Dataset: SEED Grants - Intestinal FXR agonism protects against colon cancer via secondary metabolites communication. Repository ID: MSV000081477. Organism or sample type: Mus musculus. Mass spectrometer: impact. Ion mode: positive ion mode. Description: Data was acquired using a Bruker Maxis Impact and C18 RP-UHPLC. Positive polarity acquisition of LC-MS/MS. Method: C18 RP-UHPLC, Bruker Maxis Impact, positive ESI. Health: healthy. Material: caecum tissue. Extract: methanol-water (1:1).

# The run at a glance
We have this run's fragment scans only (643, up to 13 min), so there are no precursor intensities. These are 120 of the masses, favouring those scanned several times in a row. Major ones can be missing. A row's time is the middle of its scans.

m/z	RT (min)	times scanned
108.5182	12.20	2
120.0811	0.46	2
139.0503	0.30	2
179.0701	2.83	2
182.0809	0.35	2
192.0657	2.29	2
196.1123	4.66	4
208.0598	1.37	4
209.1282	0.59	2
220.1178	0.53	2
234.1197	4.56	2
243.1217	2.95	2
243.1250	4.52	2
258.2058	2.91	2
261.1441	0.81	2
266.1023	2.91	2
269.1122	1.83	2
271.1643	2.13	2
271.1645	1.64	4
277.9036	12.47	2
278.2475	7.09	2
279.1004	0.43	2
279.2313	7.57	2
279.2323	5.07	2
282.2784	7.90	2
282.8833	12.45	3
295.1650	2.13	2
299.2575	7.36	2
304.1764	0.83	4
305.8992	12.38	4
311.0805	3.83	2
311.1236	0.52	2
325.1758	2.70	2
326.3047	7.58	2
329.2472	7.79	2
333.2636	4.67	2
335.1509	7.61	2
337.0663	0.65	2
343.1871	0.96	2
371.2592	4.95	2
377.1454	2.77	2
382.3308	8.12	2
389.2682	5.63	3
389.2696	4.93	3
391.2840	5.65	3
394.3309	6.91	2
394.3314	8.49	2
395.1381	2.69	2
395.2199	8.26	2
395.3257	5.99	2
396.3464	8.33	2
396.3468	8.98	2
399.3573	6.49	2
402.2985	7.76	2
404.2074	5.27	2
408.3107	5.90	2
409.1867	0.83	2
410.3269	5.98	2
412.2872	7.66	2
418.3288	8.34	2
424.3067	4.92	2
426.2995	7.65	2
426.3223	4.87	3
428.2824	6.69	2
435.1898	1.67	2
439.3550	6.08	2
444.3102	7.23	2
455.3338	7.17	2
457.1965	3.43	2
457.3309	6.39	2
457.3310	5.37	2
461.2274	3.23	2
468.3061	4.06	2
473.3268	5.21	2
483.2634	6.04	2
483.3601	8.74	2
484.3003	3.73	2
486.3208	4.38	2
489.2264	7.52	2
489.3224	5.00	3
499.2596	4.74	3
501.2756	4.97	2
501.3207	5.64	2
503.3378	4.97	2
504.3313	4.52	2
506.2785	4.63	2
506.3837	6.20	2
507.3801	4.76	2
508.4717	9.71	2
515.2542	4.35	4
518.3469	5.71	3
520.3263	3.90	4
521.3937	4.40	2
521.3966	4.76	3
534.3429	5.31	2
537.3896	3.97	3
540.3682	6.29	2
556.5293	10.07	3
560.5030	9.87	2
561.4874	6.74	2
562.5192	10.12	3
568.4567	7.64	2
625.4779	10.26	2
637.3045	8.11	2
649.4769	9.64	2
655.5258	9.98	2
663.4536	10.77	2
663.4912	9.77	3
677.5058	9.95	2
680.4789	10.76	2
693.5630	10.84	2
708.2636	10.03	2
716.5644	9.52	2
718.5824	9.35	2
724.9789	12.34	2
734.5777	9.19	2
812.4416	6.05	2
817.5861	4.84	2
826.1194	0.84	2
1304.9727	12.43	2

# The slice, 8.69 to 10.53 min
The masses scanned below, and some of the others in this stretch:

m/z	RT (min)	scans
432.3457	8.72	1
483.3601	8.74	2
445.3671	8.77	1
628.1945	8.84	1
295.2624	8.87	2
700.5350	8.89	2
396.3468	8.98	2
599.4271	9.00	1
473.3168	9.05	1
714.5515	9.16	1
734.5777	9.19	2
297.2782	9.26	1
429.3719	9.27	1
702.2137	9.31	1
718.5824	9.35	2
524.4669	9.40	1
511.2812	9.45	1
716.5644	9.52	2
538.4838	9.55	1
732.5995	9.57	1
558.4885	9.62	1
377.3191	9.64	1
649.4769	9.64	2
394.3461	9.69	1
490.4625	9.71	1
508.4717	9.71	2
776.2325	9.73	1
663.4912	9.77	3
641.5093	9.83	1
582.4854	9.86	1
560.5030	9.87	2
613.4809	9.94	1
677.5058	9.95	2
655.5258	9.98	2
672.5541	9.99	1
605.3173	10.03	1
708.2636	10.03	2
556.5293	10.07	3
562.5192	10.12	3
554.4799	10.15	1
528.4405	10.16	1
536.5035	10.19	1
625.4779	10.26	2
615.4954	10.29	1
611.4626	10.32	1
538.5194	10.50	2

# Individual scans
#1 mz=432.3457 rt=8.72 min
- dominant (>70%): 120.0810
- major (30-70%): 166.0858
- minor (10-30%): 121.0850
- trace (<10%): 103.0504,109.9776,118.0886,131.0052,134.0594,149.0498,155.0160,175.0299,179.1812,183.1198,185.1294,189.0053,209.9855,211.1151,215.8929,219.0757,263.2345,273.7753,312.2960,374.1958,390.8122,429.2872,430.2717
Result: Composition C27H46NO3+; not identified further.
Assigned peaks: 120.0810: C8H10N+ | 134.0594: C8H8NO+ | 166.0858: C9H12NO2+

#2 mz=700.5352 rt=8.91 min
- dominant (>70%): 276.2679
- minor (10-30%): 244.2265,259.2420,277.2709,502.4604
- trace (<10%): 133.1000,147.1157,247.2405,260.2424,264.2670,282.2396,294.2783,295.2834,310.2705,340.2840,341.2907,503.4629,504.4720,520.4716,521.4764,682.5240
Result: [M+H]+ of HexCer 33:2;O3, C39H73NO9.
Assigned peaks: 244.2265: C14H30NO2+ | 259.2420: C19H31+ | 276.2679: C19H34N+ | 294.2783: C19H36NO+ | 340.2840: C20H38NO3+ | 502.4604: C33H60NO2+ | 520.4716: C33H62NO3+

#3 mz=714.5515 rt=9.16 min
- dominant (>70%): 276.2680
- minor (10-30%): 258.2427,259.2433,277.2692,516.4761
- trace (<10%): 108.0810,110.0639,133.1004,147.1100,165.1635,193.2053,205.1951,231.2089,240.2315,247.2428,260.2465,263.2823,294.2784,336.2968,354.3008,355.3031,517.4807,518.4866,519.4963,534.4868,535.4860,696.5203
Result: C40H76NO9+; most likely C40H75NO9 as [M+H]+. No structure assigned.
Assigned peaks: 108.0810: C7H10N+ | 133.1004: C10H13+ | 205.1951: C15H25+ | 258.2427: C15H32NO2+ | 259.2433: C19H31+ | 276.2680: C19H34N+ | 294.2784: C19H36NO+ | 354.3008: C21H40NO3+ | 516.4761: C34H62NO2+ | 534.4868: C34H64NO3+

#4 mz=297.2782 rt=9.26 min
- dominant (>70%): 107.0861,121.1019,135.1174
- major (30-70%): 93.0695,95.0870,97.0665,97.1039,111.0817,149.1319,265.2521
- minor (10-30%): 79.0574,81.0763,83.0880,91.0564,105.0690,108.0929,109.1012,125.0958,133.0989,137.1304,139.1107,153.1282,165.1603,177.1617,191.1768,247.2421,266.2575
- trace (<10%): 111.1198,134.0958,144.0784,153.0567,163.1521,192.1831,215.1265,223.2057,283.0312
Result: Likely the lipid FA 18:1 methyl ester (C19H36O2, [M+H]+).
Assigned peaks: 93.0695: C7H9+ | 105.0690: C8H9+ | 107.0861: C8H11+ | 109.1012: C8H13+ | 121.1019: C9H13+ | 125.0958: C8H13O+ | 135.1174: C10H15+ | 149.1319: C11H17+ | 153.1282: C10H17O+ | 223.2057: C15H27O+ (loss of C4H10O) | 247.2421: C18H31+ | 265.2521: C18H33O+ (loss of CH4O)

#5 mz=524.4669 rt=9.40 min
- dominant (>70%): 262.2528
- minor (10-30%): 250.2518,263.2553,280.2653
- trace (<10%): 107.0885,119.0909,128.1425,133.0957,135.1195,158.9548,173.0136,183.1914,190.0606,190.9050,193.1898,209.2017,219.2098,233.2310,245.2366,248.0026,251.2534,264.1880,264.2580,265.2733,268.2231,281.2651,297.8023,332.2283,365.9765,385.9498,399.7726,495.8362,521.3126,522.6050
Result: Ranked ion formulas (unconfirmed): C32H62NO4+ 0.14.

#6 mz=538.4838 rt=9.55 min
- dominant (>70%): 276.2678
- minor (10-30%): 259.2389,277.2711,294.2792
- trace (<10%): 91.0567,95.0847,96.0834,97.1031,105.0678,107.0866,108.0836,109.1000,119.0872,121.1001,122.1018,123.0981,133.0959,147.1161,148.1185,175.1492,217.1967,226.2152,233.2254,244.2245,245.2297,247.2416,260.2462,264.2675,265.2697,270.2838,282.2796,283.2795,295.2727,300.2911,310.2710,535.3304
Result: Ranked ion formulas (unconfirmed): C33H64NO4+ 0.57. If C33H64NO4+: assigned ions: 300.2911 C18H38NO2+, 294.2792 C19H36NO+, 282.2796 C18H36NO+, 276.2678 C19H34N+, 264.2675 C18H34N+, 247.2416 C18H31+, 233.2254 C17H29+, 147.1161 C11H15+.

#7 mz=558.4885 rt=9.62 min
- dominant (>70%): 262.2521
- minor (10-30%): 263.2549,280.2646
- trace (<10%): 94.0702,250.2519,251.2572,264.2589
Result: C36H64NO3+; most likely C36H63NO3 as [M+H]+. No structure assigned.
Assigned peaks: 250.2519: C17H32N+ | 262.2521: C18H32N+ | 280.2646: C18H34NO+

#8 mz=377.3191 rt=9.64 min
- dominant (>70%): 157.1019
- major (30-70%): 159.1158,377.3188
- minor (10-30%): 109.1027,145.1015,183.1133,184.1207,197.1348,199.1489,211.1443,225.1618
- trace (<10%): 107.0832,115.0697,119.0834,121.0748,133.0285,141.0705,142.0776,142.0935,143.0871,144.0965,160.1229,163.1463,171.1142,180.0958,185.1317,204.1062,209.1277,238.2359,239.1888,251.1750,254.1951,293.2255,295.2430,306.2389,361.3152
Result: Fragments with one fitting formula: 157.1019 C12H13+, 145.1015 C11H13+, 141.0705 C11H9+.

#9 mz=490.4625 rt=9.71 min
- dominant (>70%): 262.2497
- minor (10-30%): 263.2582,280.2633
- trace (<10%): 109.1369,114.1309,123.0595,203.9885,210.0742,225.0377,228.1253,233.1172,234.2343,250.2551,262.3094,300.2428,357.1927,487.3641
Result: Best ion formula, uncertain: C32H60NO2+. This ion alone may not settle the call. Some main peaks are unassigned, so the spectrum may be mixed.

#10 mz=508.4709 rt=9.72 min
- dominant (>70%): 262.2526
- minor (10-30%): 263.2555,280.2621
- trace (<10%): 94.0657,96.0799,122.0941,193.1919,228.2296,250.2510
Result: Ranked ion formulas (unconfirmed): C32H62NO3+ 0.36.

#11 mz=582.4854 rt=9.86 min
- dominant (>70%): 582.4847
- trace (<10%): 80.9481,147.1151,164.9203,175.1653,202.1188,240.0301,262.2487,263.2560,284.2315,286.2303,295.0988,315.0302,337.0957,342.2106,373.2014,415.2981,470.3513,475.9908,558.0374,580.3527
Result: Composition C36H65NNaO3+; not identified further. This ion alone may not settle the call.

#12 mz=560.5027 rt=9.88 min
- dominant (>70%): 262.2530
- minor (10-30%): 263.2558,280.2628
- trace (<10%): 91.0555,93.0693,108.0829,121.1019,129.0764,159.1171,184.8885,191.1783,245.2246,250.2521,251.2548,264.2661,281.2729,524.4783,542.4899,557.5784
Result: C36H66NO3+; most likely C36H65NO3 as [M+H]+. No structure assigned. Class: Sphingolipids.
Assigned peaks: 250.2521: C17H32N+ | 262.2530: C18H32N+ | 280.2628: C18H34NO+

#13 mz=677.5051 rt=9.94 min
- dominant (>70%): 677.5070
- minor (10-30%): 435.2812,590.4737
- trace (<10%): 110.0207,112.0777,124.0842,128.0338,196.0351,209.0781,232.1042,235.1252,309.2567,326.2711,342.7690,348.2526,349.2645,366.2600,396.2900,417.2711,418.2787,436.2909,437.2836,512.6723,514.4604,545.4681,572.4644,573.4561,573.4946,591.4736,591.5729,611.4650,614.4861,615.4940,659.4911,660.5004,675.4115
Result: C37H70N2NaO7+; most likely C37H70N2O7 as [M+Na]+. No structure assigned. Class: Carboxylic acids and derivatives.
Assigned peaks: 110.0207: C3H5NNaO2+ | 128.0338: C5H6NO3+ | 209.0781: C9H14NaO4+ | 349.2645: C24H33N2+ | 366.2600: C19H37NNaO4+ | 417.2711: C22H38N2NaO4+ | 435.2812: C22H40N2NaO5+ | 572.4644: C34H63NNaO4+ | 573.4946: C34H66N2NaO3+ | 590.4737: C34H65NNaO5+ (loss of C3H5NO2) | 677.5070: precursor
Chance of each structure for C37H70N2O7 [M+Na]+: CC(C)CCCCCCCCCCCC(=O)OC(CCCCCCCCCCCC(C)C)CC(=O)NCC(=O)NC(CO)C(=O)O: 48% | NAGlySer 15:0/17:0, CCCCCCCCCCCCCCC(=O)OC(CCCCCCCC)CCCCCCCC(=O)NCC(=O)NC(CO)C(=O)O: 7% | CCCC(C)CCCCCCCCCC(CC(=O)NCC(=O)NC(CO)C(=O)O)OC(=O)CCCCCCCCCCCC(C)C: 5% | none of these: 40%

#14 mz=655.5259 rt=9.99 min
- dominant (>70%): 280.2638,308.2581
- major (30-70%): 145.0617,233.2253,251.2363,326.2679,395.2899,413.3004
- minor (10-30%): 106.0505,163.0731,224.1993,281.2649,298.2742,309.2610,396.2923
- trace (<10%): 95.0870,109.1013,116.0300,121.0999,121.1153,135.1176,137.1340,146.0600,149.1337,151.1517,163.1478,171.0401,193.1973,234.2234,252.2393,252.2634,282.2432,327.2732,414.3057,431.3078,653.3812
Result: Elutes with scan 13, and the two masses fit one molecule, C37H70N2O7, as [M+Na]+ there and [M+H]+ here. The ion is then C37H71N2O7+.
Assigned peaks: 106.0505: C3H8NO3+ | 109.1013: C8H13+ | 135.1176: C10H15+ | 145.0617: C5H9N2O3+ | 146.0600: C9H8NO+ | 163.1478: C12H19+ | 171.0401: C6H7N2O4+ | 251.2363: C17H31O+ | 280.2638: C18H34NO+ | 282.2432: C17H32NO2+ | 298.2742: C18H36NO2+ | 308.2581: C19H34NO2+ | 326.2679: C19H36NO3+ | 395.2899: C22H39N2O4+ | 413.3004: C22H41N2O5+
Chance of each structure for C37H70N2O7 [M+H]+: CC(C)CCCCCCCCCCCC(=O)OC(CCCCCCCCCCCC(C)C)CC(=O)NCC(=O)NC(CO)C(=O)O: 49% | NAGlySer 15:0/17:0, CCCCCCCCCCCCCCC(=O)OC(CCCCCCCC)CCCCCCCC(=O)NCC(=O)NC(CO)C(=O)O: 5% | none of these: 46%

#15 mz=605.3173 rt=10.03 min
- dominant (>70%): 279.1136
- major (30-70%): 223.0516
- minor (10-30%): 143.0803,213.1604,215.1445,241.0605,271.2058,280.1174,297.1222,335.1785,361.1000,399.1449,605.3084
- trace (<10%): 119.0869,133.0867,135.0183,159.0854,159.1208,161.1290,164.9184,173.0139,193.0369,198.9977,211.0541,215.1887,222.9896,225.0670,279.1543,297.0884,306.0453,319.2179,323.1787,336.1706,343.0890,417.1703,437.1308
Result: [M+H]+ of C33H50O6P2; best candidate, uncertain: Bis (2,4-di-tert-butylphenyl) pentaerythritol diphosphite, CC(C)(C)c1ccc(OP2OCC3(CO2)COP(Oc2ccc(C(C)(C)C)cc2C(C)(C)C)OC3)c(C(C)(C)C)c1.
Assigned peaks: 223.0516: C11H12O3P+ | 225.0670: C11H14O3P+ | 271.2058: C19H27O+ | 335.1785: C19H28O3P+
Chance of each structure for C33H50O6P2 [M+H]+: Bis (2,4-di-tert-butylphenyl) pentaerythritol diphosphite, CC(C)(C)c1ccc(OP2OCC3(CO2)COP(Oc2ccc(C(C)(C)C)cc2C(C)(C)C)OC3)c(C(C)(C)C)c1: 67% | CC(C)(C)c1ccc(C(C)(C)C)c(OP2OCC3(CO2)COP(Oc2cc(C(C)(C)C)ccc2C(C)(C)C)OC3)c1: 8% | none of these: 25%

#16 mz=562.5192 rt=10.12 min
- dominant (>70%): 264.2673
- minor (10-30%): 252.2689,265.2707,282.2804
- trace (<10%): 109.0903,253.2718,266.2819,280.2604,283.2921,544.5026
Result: [M+H]+ of Cer 18:1;O2/18:2, C36H67NO3 (rule-based lipid annotation).
Assigned peaks: 252.2689: C17H34N+ | 282.2804: C18H36NO+

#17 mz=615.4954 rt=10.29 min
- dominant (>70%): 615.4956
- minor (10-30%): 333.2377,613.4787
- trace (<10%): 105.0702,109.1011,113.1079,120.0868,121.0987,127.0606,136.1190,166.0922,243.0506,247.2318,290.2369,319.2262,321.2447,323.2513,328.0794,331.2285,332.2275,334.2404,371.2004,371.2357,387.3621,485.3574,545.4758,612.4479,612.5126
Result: Fragments with one fitting formula: 113.1079 C6H13N2+, 109.1011 C8H13+, 105.0702 C8H9+.

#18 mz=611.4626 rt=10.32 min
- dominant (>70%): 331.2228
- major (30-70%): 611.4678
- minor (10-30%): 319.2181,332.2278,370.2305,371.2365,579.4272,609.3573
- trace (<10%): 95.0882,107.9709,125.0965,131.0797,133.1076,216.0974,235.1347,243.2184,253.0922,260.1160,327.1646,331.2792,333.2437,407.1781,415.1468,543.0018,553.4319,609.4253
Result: Best ion formula, uncertain: C39H63O5+. A better scan would help confirm this. Some main peaks are unassigned, so the spectrum may be mixed.

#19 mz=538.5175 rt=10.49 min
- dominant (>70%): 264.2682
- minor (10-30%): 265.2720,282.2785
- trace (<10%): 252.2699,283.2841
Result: The fragments point to ceramide: Cer 18:1;O2/16:0, C34H67NO3, [M+H]+.
Assigned peaks: 252.2699: C17H34N+ | 264.2682: C18H34N+ | 282.2785: C18H36NO+

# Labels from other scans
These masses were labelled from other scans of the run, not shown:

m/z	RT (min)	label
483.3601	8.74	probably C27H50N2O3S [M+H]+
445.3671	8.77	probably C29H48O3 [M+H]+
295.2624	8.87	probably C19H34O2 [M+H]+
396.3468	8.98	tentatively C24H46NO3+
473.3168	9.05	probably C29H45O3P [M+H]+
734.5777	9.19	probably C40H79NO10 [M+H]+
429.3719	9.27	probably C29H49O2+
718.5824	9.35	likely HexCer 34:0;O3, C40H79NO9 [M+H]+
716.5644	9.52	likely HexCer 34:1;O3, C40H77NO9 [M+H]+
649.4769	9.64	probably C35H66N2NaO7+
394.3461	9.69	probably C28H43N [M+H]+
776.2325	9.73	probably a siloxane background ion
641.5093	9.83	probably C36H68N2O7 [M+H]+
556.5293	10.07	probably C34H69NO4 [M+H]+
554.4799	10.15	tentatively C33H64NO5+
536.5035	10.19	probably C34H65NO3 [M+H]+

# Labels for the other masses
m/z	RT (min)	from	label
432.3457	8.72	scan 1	C27H46NO3+
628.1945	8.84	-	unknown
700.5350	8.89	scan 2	HexCer 33:2;O3, C39H73NO9 [M+H]+
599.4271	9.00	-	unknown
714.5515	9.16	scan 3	probably C40H75NO9 [M+H]+
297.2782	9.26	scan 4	likely FA 18:1 methyl ester, C19H36O2 [M+H]+
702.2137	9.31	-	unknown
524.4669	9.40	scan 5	unknown
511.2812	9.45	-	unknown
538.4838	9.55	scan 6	unknown
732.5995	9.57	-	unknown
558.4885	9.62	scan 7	probably C36H63NO3 [M+H]+
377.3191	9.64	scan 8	unknown
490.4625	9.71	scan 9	tentatively C32H60NO2+ (the spectrum may be mixed)
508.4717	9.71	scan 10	unknown
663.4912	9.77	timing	probably [M+Na]+ of the molecule that gives 641.5093 (C36H68N2O7)
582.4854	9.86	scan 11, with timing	probably [M+Na]+ of the molecule that gives 560.5030 (C36H65NO3)
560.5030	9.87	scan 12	probably C36H65NO3 [M+H]+
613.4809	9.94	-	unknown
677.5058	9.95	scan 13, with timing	probably [M+Na]+ of the molecule that gives 655.5258 (C37H70N2O7)
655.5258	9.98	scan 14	probably C37H70N2O7 [M+H]+
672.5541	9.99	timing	probably [M+NH4]+ of the molecule that gives 655.5258 (C37H70N2O7)
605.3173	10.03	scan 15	tentatively Bis (2,4-di-tert-butylphenyl) pentaerythritol diphosphite, C33H50O6P2 [M+H]+, usually a lab contaminant
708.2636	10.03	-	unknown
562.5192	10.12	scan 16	Cer 18:1;O2/18:2, C36H67NO3 [M+H]+
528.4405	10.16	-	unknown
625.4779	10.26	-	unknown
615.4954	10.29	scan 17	unknown
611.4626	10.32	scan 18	tentatively C39H63O5+ (the spectrum may be mixed)
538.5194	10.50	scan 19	Cer 18:1;O2/16:0, C34H67NO3 [M+H]+

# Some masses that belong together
- At 9.83 min, 2 masses probably come from one molecule, C36H68N2O7: 641.5093 [M+H]+ and 663.4912 [M+Na]+.
- At 9.87 min, 2 masses probably come from one molecule, C36H65NO3: 560.5030 [M+H]+ and 582.4854 [M+Na]+.
- At 9.98 min, 3 masses probably come from one molecule, C37H70N2O7: 655.5258 [M+H]+, 677.5058 [M+Na]+ and 672.5541 [M+NH4]+.